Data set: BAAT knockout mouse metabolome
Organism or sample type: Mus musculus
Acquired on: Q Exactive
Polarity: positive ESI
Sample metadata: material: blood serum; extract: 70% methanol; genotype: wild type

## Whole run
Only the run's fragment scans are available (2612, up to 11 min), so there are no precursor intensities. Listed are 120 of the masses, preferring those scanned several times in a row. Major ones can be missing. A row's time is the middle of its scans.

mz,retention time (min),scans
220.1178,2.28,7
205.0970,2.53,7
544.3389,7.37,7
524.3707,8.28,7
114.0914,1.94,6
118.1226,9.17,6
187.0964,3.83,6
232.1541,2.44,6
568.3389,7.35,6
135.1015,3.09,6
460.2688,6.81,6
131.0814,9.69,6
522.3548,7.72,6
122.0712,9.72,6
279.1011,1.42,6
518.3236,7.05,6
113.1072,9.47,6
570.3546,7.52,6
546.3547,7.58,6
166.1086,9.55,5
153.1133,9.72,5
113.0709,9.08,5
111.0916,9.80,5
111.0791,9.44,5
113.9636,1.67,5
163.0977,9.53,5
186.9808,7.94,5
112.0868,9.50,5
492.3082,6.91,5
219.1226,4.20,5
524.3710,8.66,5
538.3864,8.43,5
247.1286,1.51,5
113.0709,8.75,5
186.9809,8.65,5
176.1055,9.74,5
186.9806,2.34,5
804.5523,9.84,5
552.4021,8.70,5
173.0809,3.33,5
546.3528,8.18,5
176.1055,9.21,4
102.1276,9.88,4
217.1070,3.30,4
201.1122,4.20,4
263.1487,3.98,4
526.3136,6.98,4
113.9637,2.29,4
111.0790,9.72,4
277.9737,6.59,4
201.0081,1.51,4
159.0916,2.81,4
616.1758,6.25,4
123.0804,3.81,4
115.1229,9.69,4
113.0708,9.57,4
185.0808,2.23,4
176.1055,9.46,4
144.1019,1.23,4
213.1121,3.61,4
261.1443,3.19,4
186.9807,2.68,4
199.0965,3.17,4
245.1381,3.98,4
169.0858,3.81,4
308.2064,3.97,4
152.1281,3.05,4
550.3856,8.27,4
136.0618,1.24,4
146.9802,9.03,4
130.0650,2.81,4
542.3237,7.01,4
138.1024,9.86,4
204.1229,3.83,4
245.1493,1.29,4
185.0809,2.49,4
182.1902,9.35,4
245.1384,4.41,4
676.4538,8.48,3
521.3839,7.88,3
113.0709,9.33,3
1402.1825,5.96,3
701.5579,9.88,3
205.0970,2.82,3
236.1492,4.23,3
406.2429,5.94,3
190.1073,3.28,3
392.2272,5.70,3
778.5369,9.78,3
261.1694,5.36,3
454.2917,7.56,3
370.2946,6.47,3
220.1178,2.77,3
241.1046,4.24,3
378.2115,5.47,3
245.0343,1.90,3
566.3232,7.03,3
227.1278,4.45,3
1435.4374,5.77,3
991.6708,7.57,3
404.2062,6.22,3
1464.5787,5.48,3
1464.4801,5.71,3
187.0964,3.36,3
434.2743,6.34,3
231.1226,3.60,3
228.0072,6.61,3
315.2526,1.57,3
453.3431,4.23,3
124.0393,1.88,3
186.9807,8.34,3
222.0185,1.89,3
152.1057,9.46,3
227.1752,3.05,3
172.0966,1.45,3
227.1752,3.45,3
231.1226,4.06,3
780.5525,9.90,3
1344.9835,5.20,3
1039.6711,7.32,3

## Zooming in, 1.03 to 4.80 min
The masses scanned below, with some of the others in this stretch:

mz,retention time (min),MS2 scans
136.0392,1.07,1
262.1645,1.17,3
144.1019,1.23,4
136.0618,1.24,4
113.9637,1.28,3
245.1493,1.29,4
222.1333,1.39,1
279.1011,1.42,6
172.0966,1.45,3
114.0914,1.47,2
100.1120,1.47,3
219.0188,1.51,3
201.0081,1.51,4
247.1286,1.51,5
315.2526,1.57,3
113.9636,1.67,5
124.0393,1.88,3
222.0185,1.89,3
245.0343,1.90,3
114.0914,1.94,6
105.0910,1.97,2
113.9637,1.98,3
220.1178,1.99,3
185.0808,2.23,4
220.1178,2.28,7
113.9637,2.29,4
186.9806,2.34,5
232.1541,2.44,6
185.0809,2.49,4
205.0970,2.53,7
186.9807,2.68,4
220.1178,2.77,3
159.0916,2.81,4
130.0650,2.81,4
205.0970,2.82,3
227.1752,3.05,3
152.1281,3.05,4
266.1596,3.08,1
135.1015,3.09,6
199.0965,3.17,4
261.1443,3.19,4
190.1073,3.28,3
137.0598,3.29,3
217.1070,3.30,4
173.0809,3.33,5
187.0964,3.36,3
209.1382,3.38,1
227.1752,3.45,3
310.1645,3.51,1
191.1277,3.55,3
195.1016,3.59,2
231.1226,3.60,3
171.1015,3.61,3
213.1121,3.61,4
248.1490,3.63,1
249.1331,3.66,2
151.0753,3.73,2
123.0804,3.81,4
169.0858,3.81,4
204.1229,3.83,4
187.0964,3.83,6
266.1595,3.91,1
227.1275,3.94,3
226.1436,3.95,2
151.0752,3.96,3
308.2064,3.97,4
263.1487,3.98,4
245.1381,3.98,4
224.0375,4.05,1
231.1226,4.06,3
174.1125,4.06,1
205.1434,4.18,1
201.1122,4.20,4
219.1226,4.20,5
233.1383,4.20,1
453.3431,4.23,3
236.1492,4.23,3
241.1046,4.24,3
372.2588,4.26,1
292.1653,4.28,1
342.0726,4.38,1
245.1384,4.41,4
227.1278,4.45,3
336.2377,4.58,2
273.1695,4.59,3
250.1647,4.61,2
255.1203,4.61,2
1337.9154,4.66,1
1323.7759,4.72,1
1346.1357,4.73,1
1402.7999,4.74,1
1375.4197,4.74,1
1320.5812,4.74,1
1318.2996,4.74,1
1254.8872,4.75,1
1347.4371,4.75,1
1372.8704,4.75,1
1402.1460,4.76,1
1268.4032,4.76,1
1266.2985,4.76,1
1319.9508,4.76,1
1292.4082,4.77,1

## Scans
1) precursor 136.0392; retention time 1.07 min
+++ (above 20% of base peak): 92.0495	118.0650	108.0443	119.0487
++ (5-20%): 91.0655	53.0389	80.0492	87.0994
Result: Ion formula C7H6NO2+; adduct and structure open.
Assigned peaks:
  m/z 53.0389 C4H5+
  m/z 80.0492 C5H6N+
  m/z 92.0495 C6H6N+
  m/z 108.0443 C6H6NO+
Structure candidates for C7H5NO2 [M+H]+, most likely first:
  1H-pyrano[3,2-b]pyrrol-5-one, O=c1ccc2[nH]ccc2o1: 15%
  O=c1ccc2c[nH]cc2o1 (in silico): 11%
  2H-pyrano[3,4-c]pyrrol-4-one, O=c1occc2c[nH]cc12: 6%
  7H-pyrano[2,3-b]pyrrol-2-one, O=c1ccc2cc[nH]c2o1: 3%
  other: 65%

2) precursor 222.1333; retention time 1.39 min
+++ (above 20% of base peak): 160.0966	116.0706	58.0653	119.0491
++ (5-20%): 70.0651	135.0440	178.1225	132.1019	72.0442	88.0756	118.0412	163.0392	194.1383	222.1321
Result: C9H20NO5+; most likely C9H19NO5 as [M+H]+. No structure assigned.
Assigned peaks:
  m/z 58.0653 C3H8N+
  m/z 70.0651 C4H8N+
  m/z 72.0442 C3H6NO+
  m/z 88.0756 C4H10NO+
  m/z 116.0706 C5H10NO2+
  m/z 119.0491 C8H7O+
  m/z 132.1019 C6H14NO2+
  m/z 160.0966 C7H14NO3+
  m/z 194.1383 C8H20NO4+
  m/z 222.1321 C9H20NO5+ (precursor)
Structure candidates for C9H19NO5 [M+H]+, most likely first:
  O=CN(CCOCCO)CCOCCO (in silico): 24%
  other: 76%

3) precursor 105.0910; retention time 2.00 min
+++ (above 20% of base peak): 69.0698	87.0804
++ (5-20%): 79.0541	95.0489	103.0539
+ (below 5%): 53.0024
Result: C5H13O2+; most likely C5H12O2 as [M+H]+. No structure assigned.
Assigned peaks:
  m/z 69.0698 C5H9+
  m/z 87.0804 C5H11O+

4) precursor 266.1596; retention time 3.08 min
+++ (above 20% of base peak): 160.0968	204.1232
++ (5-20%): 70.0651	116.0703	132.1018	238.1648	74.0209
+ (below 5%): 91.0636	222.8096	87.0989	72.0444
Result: C11H24NO6+; most likely C11H23NO6 as [M+H]+. No structure assigned. Class: Carboxylic acids and derivatives.
Assigned peaks:
  m/z 70.0651 C4H8N+
  m/z 116.0703 C5H10NO2+
  m/z 132.1018 C6H14NO2+
  m/z 160.0968 C7H14NO3+
  m/z 204.1232 C9H18NO4+
  m/z 238.1648 C10H24NO5+
Structure candidates for C11H23NO6 [M+H]+, most likely first:
  O=CN(CCOCCO)CCOCCOCCO (in silico): 12%
  other: 88%

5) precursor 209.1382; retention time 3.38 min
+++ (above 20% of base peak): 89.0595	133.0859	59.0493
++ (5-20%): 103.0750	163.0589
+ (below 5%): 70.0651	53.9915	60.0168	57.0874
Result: C9H21O5+; most likely C9H20O5 as [M+H]+. No structure assigned.
Assigned peaks:
  m/z 59.0493 C3H7O+
  m/z 89.0595 C4H9O2+
  m/z 103.0750 C5H11O2+
  m/z 133.0859 C6H13O3+
Structure candidates for C9H20O5 [M+H]+, most likely first:
  2-[2-[2-(2-hydroxyethoxy)ethoxy]ethoxy]propan-1-ol, CC(CO)OCCOCCOCCO (in silico): 16%
  COCCOCCOCCOCCO: 6%
  other: 78%

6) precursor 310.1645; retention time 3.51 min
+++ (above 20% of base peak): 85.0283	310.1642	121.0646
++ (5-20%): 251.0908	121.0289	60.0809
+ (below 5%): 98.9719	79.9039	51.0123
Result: Ion formula C16H24NO5+; adduct and structure open. Class: Fatty Acyls.
Assigned peaks:
  m/z 60.0809 C3H10N+
  m/z 85.0283 C4H5O2+
  m/z 121.0289 C7H5O2+
  m/z 121.0646 C8H9O+
  m/z 251.0908 C13H15O5+
  m/z 310.1642 C16H24NO5+ (precursor)

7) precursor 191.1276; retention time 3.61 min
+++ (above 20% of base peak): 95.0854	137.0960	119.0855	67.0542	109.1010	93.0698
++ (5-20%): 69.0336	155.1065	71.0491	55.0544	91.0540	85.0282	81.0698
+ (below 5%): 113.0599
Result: C9H19O4+; most likely C9H18O4 as [M+H]+. No structure assigned.
Assigned peaks:
  m/z 55.0544 C4H7+
  m/z 67.0542 C5H7+
  m/z 69.0336 C4H5O+
  m/z 71.0491 C4H7O+
  m/z 81.0698 C6H9+
  m/z 85.0282 C4H5O2+
  m/z 91.0540 C7H7+
  m/z 93.0698 C7H9+
  m/z 95.0854 C7H11+
  m/z 109.1010 C8H13+
  m/z 113.0599 C6H9O2+
  m/z 119.0855 C9H11+
  m/z 137.0960 C9H13O+
  m/z 155.1065 C9H15O2+

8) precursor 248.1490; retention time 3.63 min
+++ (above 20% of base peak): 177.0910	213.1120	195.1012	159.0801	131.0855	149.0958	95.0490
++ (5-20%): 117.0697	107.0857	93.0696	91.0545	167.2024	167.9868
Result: C11H22NO5+; most likely C11H18O5 as [M+NH4]+. No structure assigned.
Assigned peaks:
  m/z 91.0545 C7H7+
  m/z 93.0696 C7H9+
  m/z 95.0490 C6H7O+
  m/z 107.0857 C8H11+
  m/z 117.0697 C9H9+
  m/z 131.0855 C10H11+
  m/z 149.0958 C10H13O+
  m/z 159.0801 C11H11O+
  m/z 177.0910 C11H13O2+
  m/z 195.1012 C11H15O3+
  m/z 213.1120 C11H17O4+

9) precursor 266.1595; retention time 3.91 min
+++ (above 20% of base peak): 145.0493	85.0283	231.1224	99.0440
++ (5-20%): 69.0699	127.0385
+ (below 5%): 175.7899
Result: C11H24NO6+; most likely C11H20O6 as [M+NH4]+. No structure assigned.
Assigned peaks:
  m/z 69.0699 C5H9+
  m/z 85.0283 C4H5O2+
  m/z 99.0440 C5H7O2+
  m/z 127.0385 C6H7O3+
  m/z 145.0493 C6H9O4+
  m/z 231.1224 C11H19O5+

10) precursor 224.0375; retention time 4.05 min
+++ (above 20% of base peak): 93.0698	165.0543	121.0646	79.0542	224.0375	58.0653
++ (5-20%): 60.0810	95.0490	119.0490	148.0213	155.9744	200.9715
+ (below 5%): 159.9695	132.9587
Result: C10H10NO3S+ fits the precursor's mass; [M+H]+ of C10H9NO3S. Structure not assigned.
Assigned peaks:
  m/z 79.0542 C6H7+
  m/z 93.0698 C7H9+
  m/z 95.0490 C6H7O+
  m/z 119.0490 C8H7O+
  m/z 121.0646 C8H9O+
  m/z 148.0213 C8H6NS+
  m/z 165.0543 C9H9O3+
  m/z 224.0375 C10H10NO3S+ (precursor)

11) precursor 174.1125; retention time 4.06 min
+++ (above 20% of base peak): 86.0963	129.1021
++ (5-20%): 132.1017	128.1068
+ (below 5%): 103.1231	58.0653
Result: C8H16NO3+; most likely C8H15NO3 as [M+H]+. No structure assigned.
Assigned peaks:
  m/z 58.0653 C3H8N+
  m/z 86.0963 C5H12N+
  m/z 128.1068 C7H14NO+
  m/z 132.1017 C6H14NO2+
Structure candidates for C8H15NO3 [M+H]+, most likely first:
  N-acetyl-l-leucine, CC(=O)NC(CC(C)C)C(=O)O: 46%
  N-Acetyl-allo-isoleucine, CCC(C)C(NC(C)=O)C(=O)O: 9%
  N-acetyl-d-norleucine, CCCCC(NC(C)=O)C(=O)O: 5%
  other: 40%

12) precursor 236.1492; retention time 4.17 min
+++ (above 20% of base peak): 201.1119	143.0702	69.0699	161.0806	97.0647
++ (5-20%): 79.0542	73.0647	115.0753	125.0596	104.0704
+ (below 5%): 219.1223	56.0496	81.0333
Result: Ion formula C10H22NO5+; adduct and structure open.
Assigned peaks:
  m/z 69.0699 C5H9+
  m/z 73.0647 C4H9O+
  m/z 79.0542 C6H7+
  m/z 97.0647 C6H9O+
  m/z 115.0753 C6H11O2+
  m/z 125.0596 C7H9O2+
  m/z 143.0702 C7H11O3+
  m/z 161.0806 C7H13O4+
  m/z 201.1119 C10H17O4+

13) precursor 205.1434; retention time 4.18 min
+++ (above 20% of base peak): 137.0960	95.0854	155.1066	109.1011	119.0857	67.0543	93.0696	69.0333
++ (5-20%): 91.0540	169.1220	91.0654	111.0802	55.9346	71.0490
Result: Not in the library, but it fragments like Hydroxysebacic acid (O=C(O)CCCCCCC(O)CC(=O)O) offset by -13.9793 = +H2 -O. That gives C10H20O4 ([M+H]+). Treat the relationship as a lead only.
Assigned peaks:
  m/z 67.0543 C5H7+
  m/z 69.0333 C4H5O+
  m/z 71.0490 C4H7O+
  m/z 91.0540 C7H7+
  m/z 93.0696 C7H9+
  m/z 95.0854 C7H11+
  m/z 109.1011 C8H13+
  m/z 119.0857 C9H11+
  m/z 137.0960 C9H13O+
  m/z 155.1066 C9H15O2+
  m/z 169.1220 C10H17O2+

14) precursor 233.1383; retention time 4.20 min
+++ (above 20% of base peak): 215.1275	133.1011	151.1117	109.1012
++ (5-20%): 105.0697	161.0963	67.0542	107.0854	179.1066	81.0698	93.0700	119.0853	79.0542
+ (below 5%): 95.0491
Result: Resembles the [M+H]+ spectrum of Hydroxysebacic acid (O=C(O)CCCCCCC(O)CC(=O)O, m/z 219.1227); the precursor differs by +CH2. Ion C11H21O5+, neutral C11H20O5. Most simply one more CH2 (methylated form or homolog), position undetermined. The scaffold is a hypothesis.
Assigned peaks:
  m/z 67.0542 C5H7+
  m/z 79.0542 C6H7+
  m/z 81.0698 C6H9+
  m/z 93.0700 C7H9+
  m/z 95.0491 C6H7O+
  m/z 105.0697 C8H9+
  m/z 107.0854 C8H11+
  m/z 109.1012 C8H13+
  m/z 119.0853 C9H11+
  m/z 133.1011 C10H13+
  m/z 151.1117 C10H15O+
  m/z 161.0963 C11H13O+
  m/z 179.1066 C11H15O2+
  m/z 215.1275 C11H19O4+

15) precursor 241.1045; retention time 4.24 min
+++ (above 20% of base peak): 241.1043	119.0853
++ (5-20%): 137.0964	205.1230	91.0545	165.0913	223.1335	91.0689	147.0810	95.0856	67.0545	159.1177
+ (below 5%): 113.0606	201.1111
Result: C10H18NaO5+; most likely C10H18O5 as [M+Na]+. No structure assigned. Another ion of the same compound would help confirm this.
Assigned peaks:
  m/z 67.0545 C5H7+
  m/z 91.0545 C7H7+
  m/z 95.0856 C7H11+
  m/z 119.0853 C9H11+
  m/z 137.0964 C9H13O+
  m/z 147.0810 C10H11O+
  m/z 165.0913 C10H13O2+
  m/z 201.1111 C10H17O4+
  m/z 241.1043 C10H18NaO5+ (precursor)

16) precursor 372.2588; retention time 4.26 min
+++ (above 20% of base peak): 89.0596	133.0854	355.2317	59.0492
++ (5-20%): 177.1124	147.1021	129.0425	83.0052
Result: C16H38NO8+; most likely C16H34O8 as [M+NH4]+. No structure assigned.
Assigned peaks:
  m/z 59.0492 C3H7O+
  m/z 89.0596 C4H9O2+
  m/z 133.0854 C6H13O3+
  m/z 147.1021 C7H15O3+
  m/z 177.1124 C8H17O4+
  m/z 355.2317 C16H35O8+
Structure candidates for C16H34O8 [M+NH4]+, most likely first:
  COCCOCCOCCOCCOCCOCCOCCOC: 8%
  CC(O)COC(C)COCCOCCOCCOCCOCCO (in silico): 6%
  OCCCOCCOCCOCCOCCOCCOCCCO: 4%
  other: 82%

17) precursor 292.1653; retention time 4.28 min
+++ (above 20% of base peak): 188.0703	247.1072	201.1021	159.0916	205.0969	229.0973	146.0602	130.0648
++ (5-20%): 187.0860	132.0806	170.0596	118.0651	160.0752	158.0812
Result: Ion formula C15H22N3O3+; adduct and structure open.
Assigned peaks:
  m/z 118.0651 C8H8N+
  m/z 130.0648 C9H8N+
  m/z 132.0806 C9H10N+
  m/z 146.0602 C9H8NO+
  m/z 158.0812 C7H12NO3+
  m/z 159.0916 C10H11N2+
  m/z 160.0752 C10H10NO+
  m/z 187.0860 C11H11N2O+
  m/z 188.0703 C11H10NO2+
  m/z 201.1021 C12H13N2O+
  m/z 205.0969 C11H13N2O2+
  m/z 229.0973 C13H13N2O2+
  m/z 247.1072 C13H15N2O3+

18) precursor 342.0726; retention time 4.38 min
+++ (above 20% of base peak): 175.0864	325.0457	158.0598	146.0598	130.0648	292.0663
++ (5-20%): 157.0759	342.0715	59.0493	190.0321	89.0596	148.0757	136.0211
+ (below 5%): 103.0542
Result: C17H16N3OS2+; most likely C17H15N3OS2 as [M+H]+. No structure assigned.
Assigned peaks:
  m/z 59.0493 C3H7O+
  m/z 103.0542 C8H7+
  m/z 130.0648 C9H8N+
  m/z 136.0211 C7H6NS+
  m/z 146.0598 C9H8NO+
  m/z 148.0757 C9H10NO+
  m/z 157.0759 C10H9N2+
  m/z 158.0598 C10H8NO+
  m/z 175.0864 C10H11N2O+
  m/z 190.0321 C10H8NOS+
  m/z 292.0663 C17H12N2OS+•
  m/z 325.0457 C17H13N2OS2+
  m/z 342.0715 C17H16N3OS2+ (precursor)

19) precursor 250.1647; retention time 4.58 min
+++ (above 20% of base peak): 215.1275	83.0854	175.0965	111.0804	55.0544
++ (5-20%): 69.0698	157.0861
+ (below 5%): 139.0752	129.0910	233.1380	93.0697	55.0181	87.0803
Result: Ion formula C11H24NO5+; adduct and structure open.
Assigned peaks:
  m/z 55.0544 C4H7+
  m/z 69.0698 C5H9+
  m/z 83.0854 C6H11+
  m/z 111.0804 C7H11O+
  m/z 129.0910 C7H13O2+
  m/z 139.0752 C8H11O2+
  m/z 157.0861 C8H13O3+
  m/z 175.0965 C8H15O4+
  m/z 215.1275 C11H19O4+

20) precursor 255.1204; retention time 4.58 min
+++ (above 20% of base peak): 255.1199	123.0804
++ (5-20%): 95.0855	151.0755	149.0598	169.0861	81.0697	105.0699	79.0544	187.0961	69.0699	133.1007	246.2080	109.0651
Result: Tentatively 8-(3-hydroxypropoxy)-8-oxooctanoic acid, O=C(O)CCCCCCC(=O)OCCCO or a related isomer (C11H20O5, [M+Na]+). Another ion of the same compound would help confirm this.
Assigned peaks:
  m/z 69.0699 C5H9+
  m/z 79.0544 C6H7+
  m/z 81.0697 C6H9+
  m/z 95.0855 C7H11+
  m/z 105.0699 C8H9+
  m/z 109.0651 C7H9O+
  m/z 123.0804 C8H11O+
  m/z 133.1007 C10H13+
  m/z 149.0598 C9H9O2+
  m/z 151.0755 C9H11O2+
  m/z 169.0861 C9H13O3+
  m/z 187.0961 C9H15O4+
  m/z 255.1199 C11H20NaO5+ (precursor)

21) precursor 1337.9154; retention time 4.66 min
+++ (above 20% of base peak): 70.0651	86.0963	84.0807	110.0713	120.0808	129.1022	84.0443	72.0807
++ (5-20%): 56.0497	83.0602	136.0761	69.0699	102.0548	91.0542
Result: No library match. No confident formula. Small ions: 136.0761 C8H10NO+, 129.1022 C6H13N2O+, 120.0808 C8H10N+, 110.0713 C5H8N3+, 102.0548 C4H8NO2+, 91.0542 C7H7+, 86.0963 C5H12N+, 84.0807 C5H10N+, 84.0443 C4H6NO+, 83.0602 C4H7N2+, 72.0807 C4H10N+, 70.0651 C4H8N+, 69.0699 C5H9+, 56.0497 C3H6N+.

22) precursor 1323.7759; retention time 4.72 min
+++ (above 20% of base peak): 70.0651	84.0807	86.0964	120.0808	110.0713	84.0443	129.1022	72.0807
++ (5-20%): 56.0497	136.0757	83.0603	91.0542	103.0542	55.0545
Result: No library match. No confident formula. Small ions: 136.0757 C8H10NO+, 129.1022 C6H13N2O+, 120.0808 C8H10N+, 110.0713 C5H8N3+, 103.0542 C8H7+, 91.0542 C7H7+, 86.0964 C5H12N+, 84.0807 C5H10N+, 84.0443 C4H6NO+, 83.0603 C4H7N2+, 72.0807 C4H10N+, 70.0651 C4H8N+, 56.0497 C3H6N+, 55.0545 C4H7+.

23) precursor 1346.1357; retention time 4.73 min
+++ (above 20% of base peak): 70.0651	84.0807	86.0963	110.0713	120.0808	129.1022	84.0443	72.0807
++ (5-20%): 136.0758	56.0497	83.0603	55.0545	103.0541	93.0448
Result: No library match. No confident formula. Small ions: 136.0758 C8H10NO+, 129.1022 C6H13N2O+, 120.0808 C8H10N+, 110.0713 C5H8N3+, 103.0541 C8H7+, 93.0448 C5H5N2+, 86.0963 C5H12N+, 84.0807 C5H10N+, 84.0443 C4H6NO+, 83.0603 C4H7N2+, 72.0807 C4H10N+, 70.0651 C4H8N+, 56.0497 C3H6N+, 55.0545 C4H7+.

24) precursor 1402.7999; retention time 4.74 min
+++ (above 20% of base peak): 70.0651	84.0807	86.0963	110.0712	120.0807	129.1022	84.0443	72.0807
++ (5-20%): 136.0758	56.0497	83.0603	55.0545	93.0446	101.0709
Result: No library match. No confident formula. Small ions: 136.0758 C8H10NO+, 129.1022 C6H13N2O+, 120.0807 C8H10N+, 110.0712 C5H8N3+, 101.0709 C4H9N2O+, 93.0446 C5H5N2+, 86.0963 C5H12N+, 84.0807 C5H10N+, 84.0443 C4H6NO+, 83.0603 C4H7N2+, 72.0807 C4H10N+, 70.0651 C4H8N+, 56.0497 C3H6N+, 55.0545 C4H7+.

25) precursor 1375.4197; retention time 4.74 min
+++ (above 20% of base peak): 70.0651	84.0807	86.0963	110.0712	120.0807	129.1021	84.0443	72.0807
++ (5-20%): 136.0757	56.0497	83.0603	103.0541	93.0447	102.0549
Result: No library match. No confident formula. Small ions: 136.0757 C8H10NO+, 129.1021 C6H13N2O+, 120.0807 C8H10N+, 110.0712 C5H8N3+, 103.0541 C8H7+, 102.0549 C4H8NO2+, 93.0447 C5H5N2+, 86.0963 C5H12N+, 84.0807 C5H10N+, 84.0443 C4H6NO+, 83.0603 C4H7N2+, 72.0807 C4H10N+, 70.0651 C4H8N+, 56.0497 C3H6N+.

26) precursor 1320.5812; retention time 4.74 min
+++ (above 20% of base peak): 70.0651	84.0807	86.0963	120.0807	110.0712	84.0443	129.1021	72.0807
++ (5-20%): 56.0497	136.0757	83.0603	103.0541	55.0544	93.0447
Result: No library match. No confident formula. Small ions: 136.0757 C8H10NO+, 129.1021 C6H13N2O+, 120.0807 C8H10N+, 110.0712 C5H8N3+, 103.0541 C8H7+, 93.0447 C5H5N2+, 86.0963 C5H12N+, 84.0807 C5H10N+, 84.0443 C4H6NO+, 83.0603 C4H7N2+, 72.0807 C4H10N+, 70.0651 C4H8N+, 56.0497 C3H6N+, 55.0544 C4H7+.

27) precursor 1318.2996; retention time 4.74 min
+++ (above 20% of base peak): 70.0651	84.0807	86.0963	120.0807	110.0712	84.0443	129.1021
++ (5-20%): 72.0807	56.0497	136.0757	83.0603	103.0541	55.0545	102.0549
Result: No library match. No confident formula. Small ions: 136.0757 C8H10NO+, 129.1021 C6H13N2O+, 120.0807 C8H10N+, 110.0712 C5H8N3+, 103.0541 C8H7+, 102.0549 C4H8NO2+, 86.0963 C5H12N+, 84.0807 C5H10N+, 84.0443 C4H6NO+, 83.0603 C4H7N2+, 72.0807 C4H10N+, 70.0651 C4H8N+, 56.0497 C3H6N+, 55.0545 C4H7+.

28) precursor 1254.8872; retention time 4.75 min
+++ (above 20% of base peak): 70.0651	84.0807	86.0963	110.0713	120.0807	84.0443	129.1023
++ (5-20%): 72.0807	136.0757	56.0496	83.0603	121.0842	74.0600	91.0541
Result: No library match. No confident formula. Small ions: 136.0757 C8H10NO+, 129.1023 C6H13N2O+, 120.0807 C8H10N+, 110.0713 C5H8N3+, 91.0541 C7H7+, 86.0963 C5H12N+, 84.0807 C5H10N+, 84.0443 C4H6NO+, 83.0603 C4H7N2+, 74.0600 C3H8NO+, 72.0807 C4H10N+, 70.0651 C4H8N+, 56.0496 C3H6N+.

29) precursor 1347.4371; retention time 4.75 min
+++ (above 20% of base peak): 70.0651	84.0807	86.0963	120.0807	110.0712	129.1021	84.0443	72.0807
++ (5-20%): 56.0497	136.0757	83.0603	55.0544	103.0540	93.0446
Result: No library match. No confident formula. Small ions: 136.0757 C8H10NO+, 129.1021 C6H13N2O+, 120.0807 C8H10N+, 110.0712 C5H8N3+, 103.0540 C8H7+, 93.0446 C5H5N2+, 86.0963 C5H12N+, 84.0807 C5H10N+, 84.0443 C4H6NO+, 83.0603 C4H7N2+, 72.0807 C4H10N+, 70.0651 C4H8N+, 56.0497 C3H6N+, 55.0544 C4H7+.

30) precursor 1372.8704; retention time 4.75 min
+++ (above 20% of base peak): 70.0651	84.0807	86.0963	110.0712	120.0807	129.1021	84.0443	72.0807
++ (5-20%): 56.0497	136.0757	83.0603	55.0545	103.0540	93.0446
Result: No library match. No confident formula. Small ions: 136.0757 C8H10NO+, 129.1021 C6H13N2O+, 120.0807 C8H10N+, 110.0712 C5H8N3+, 103.0540 C8H7+, 93.0446 C5H5N2+, 86.0963 C5H12N+, 84.0807 C5H10N+, 84.0443 C4H6NO+, 83.0603 C4H7N2+, 72.0807 C4H10N+, 70.0651 C4H8N+, 56.0497 C3H6N+, 55.0545 C4H7+.

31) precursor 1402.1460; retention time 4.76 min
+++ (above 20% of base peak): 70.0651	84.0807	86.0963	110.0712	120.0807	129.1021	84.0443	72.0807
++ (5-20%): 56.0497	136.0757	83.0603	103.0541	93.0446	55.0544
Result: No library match. No confident formula. Small ions: 136.0757 C8H10NO+, 129.1021 C6H13N2O+, 120.0807 C8H10N+, 110.0712 C5H8N3+, 103.0541 C8H7+, 93.0446 C5H5N2+, 86.0963 C5H12N+, 84.0807 C5H10N+, 84.0443 C4H6NO+, 83.0603 C4H7N2+, 72.0807 C4H10N+, 70.0651 C4H8N+, 56.0497 C3H6N+, 55.0544 C4H7+.

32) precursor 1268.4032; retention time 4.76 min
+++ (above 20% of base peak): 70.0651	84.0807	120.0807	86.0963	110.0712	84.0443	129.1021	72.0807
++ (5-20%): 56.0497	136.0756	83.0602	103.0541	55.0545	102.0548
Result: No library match. No confident formula. Small ions: 136.0756 C8H10NO+, 129.1021 C6H13N2O+, 120.0807 C8H10N+, 110.0712 C5H8N3+, 103.0541 C8H7+, 102.0548 C4H8NO2+, 86.0963 C5H12N+, 84.0807 C5H10N+, 84.0443 C4H6NO+, 83.0602 C4H7N2+, 72.0807 C4H10N+, 70.0651 C4H8N+, 56.0497 C3H6N+, 55.0545 C4H7+.

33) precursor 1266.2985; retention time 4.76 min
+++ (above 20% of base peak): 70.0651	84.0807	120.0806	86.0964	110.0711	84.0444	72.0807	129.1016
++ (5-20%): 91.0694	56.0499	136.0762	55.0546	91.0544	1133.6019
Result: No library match. No confident formula. Small ions: 120.0806 C8H10N+, 110.0711 C5H8N3+, 91.0544 C7H7+, 86.0964 C5H12N+, 84.0807 C5H10N+, 84.0444 C4H6NO+, 72.0807 C4H10N+, 70.0651 C4H8N+, 56.0499 C3H6N+, 55.0546 C4H7+.

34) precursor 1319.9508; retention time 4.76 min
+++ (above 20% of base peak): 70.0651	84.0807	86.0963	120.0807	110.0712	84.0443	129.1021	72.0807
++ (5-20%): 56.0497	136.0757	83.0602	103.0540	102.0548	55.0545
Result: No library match. No confident formula. Small ions: 136.0757 C8H10NO+, 129.1021 C6H13N2O+, 120.0807 C8H10N+, 110.0712 C5H8N3+, 103.0540 C8H7+, 102.0548 C4H8NO2+, 86.0963 C5H12N+, 84.0807 C5H10N+, 84.0443 C4H6NO+, 83.0602 C4H7N2+, 72.0807 C4H10N+, 70.0651 C4H8N+, 56.0497 C3H6N+, 55.0545 C4H7+.

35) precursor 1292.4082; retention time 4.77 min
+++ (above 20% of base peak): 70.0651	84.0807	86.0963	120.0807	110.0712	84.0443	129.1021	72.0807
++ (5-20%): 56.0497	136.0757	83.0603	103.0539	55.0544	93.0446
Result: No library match. No confident formula. Small ions: 136.0757 C8H10NO+, 129.1021 C6H13N2O+, 120.0807 C8H10N+, 110.0712 C5H8N3+, 103.0539 C8H7+, 93.0446 C5H5N2+, 86.0963 C5H12N+, 84.0807 C5H10N+, 84.0443 C4H6NO+, 83.0603 C4H7N2+, 72.0807 C4H10N+, 70.0651 C4H8N+, 56.0497 C3H6N+, 55.0544 C4H7+.

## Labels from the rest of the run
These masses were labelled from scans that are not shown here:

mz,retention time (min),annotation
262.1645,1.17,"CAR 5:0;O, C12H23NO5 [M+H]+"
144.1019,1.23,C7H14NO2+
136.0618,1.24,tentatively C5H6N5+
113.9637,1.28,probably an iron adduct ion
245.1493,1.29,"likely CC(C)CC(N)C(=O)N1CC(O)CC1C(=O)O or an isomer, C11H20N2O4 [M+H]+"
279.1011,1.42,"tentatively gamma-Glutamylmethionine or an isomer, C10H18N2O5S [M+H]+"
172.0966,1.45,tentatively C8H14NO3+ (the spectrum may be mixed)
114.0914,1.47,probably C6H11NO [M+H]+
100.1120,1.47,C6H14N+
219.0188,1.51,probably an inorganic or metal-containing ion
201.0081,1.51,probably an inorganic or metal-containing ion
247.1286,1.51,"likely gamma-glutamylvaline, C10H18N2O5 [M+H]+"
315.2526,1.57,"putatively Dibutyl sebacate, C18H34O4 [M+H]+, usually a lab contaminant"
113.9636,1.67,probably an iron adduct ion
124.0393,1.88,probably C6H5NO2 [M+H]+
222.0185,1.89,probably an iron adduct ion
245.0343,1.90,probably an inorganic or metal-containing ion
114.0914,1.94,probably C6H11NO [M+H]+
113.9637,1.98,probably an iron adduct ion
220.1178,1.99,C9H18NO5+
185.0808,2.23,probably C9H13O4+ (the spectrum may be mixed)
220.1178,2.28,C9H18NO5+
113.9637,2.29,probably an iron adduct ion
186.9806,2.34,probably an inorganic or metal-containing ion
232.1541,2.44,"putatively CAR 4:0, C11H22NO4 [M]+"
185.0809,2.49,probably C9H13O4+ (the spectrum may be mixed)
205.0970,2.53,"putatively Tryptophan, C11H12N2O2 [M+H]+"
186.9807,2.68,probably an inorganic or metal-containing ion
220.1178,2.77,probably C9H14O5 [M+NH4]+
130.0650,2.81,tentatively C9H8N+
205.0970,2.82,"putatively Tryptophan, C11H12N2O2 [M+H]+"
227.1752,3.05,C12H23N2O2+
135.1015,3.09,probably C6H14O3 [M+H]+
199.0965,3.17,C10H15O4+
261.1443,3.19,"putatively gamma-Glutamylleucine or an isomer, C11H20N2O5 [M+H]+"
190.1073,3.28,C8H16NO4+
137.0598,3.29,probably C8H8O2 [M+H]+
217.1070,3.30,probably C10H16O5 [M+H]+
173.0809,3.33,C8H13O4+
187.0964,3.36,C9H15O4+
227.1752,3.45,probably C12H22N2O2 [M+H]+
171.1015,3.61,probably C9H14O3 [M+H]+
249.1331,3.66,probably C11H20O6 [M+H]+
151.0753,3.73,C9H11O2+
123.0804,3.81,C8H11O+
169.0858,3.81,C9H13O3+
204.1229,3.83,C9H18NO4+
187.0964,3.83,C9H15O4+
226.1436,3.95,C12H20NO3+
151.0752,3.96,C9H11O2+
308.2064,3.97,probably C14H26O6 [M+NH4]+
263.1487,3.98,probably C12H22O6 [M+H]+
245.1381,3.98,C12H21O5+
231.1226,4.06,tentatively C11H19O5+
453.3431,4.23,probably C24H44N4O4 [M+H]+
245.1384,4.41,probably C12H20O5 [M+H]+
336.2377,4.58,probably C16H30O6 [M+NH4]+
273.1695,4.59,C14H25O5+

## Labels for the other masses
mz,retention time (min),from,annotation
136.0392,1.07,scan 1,C7H6NO2+
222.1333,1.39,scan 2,probably C9H19NO5 [M+H]+
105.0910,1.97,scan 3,probably C5H12O2 [M+H]+
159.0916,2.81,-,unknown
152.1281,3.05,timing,probably [M+NH4]+ of the molecule that gives 135.1015 (C6H14O3)
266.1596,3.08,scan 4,probably C11H23NO6 [M+H]+
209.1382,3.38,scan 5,probably C9H20O5 [M+H]+
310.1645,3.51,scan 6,C16H24NO5+
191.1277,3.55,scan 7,probably C9H18O4 [M+H]+
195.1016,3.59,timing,probably [M+H-2H2O]+ of the molecule that gives 248.1490 (C11H18O5)
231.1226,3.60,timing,probably [M+H]+ of the molecule that gives 248.1490 (C11H18O5)
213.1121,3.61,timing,probably [M+H-H2O]+ of the molecule that gives 248.1490 (C11H18O5)
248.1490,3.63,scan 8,probably C11H18O5 [M+NH4]+
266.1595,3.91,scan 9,probably C11H20O6 [M+NH4]+
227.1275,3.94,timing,probably [M+H-2H2O]+ of the molecule that gives 263.1487 (C12H22O6)
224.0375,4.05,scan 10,probably C10H9NO3S [M+H]+
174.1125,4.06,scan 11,probably C8H15NO3 [M+H]+
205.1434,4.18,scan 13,probably C10H20O4 [M+H]+
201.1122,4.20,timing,probably [M+H-H2O]+ of the molecule that gives 241.1046 (C10H18O5)
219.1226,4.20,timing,probably [M+H]+ of the molecule that gives 241.1046 (C10H18O5)
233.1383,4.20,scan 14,probably C11H20O5 [M+H]+
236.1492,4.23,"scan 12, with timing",probably [M+NH4]+ of the molecule that gives 241.1046 (C10H18O5)
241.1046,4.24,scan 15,probably C10H18O5 [M+Na]+
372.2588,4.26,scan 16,probably C16H34O8 [M+NH4]+
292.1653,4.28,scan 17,C15H22N3O3+
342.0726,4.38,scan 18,probably C17H15N3OS2 [M+H]+
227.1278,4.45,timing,probably [M+H-H2O]+ of the molecule that gives 245.1384 (C12H20O5)
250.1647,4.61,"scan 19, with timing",probably [M+NH4]+ of the molecule that gives 255.1203 (tentatively 8-(3-hydroxypropoxy)-8-oxooctanoic acid or an isomer)
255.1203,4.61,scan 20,"tentatively 8-(3-hydroxypropoxy)-8-oxooctanoic acid or an isomer, C11H20O5 [M+Na]+"
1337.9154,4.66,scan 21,unknown
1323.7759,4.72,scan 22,unknown
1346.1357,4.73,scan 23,unknown
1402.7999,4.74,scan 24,unknown
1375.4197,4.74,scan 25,unknown
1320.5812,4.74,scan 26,unknown
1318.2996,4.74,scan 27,unknown
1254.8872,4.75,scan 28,unknown
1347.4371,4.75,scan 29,unknown
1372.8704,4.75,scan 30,unknown
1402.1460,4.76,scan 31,unknown
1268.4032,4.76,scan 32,unknown
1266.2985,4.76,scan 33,unknown
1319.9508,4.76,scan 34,unknown
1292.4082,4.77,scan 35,unknown

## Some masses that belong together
- At 3.09 min, 2 masses probably come from one molecule, C6H14O3: 135.1015 [M+H]+ and 152.1281 [M+NH4]+.
- At 3.63 min, 4 masses probably come from one molecule, C11H18O5: 248.1490 [M+NH4]+, 231.1226 [M+H]+, 213.1121 [M+H-H2O]+ and 195.1016 [M+H-2H2O]+.
- At 3.98 min, 2 masses probably come from one molecule, C12H22O6: 263.1487 [M+H]+ and 227.1275 [M+H-2H2O]+.
- At 4.24 min, 4 masses probably come from one molecule, C10H18O5: 241.1046 [M+Na]+, 219.1226 [M+H]+, 236.1492 [M+NH4]+ and 201.1122 [M+H-H2O]+.
- At 4.41 min, 2 masses probably come from one molecule, C12H20O5: 245.1384 [M+H]+ and 227.1278 [M+H-H2O]+.
- At 4.61 min, 2 masses probably come from one molecule, tentatively 8-(3-hydroxypropoxy)-8-oxooctanoic acid or an isomer (C11H20O5): 255.1203 [M+Na]+ and 250.1647 [M+NH4]+.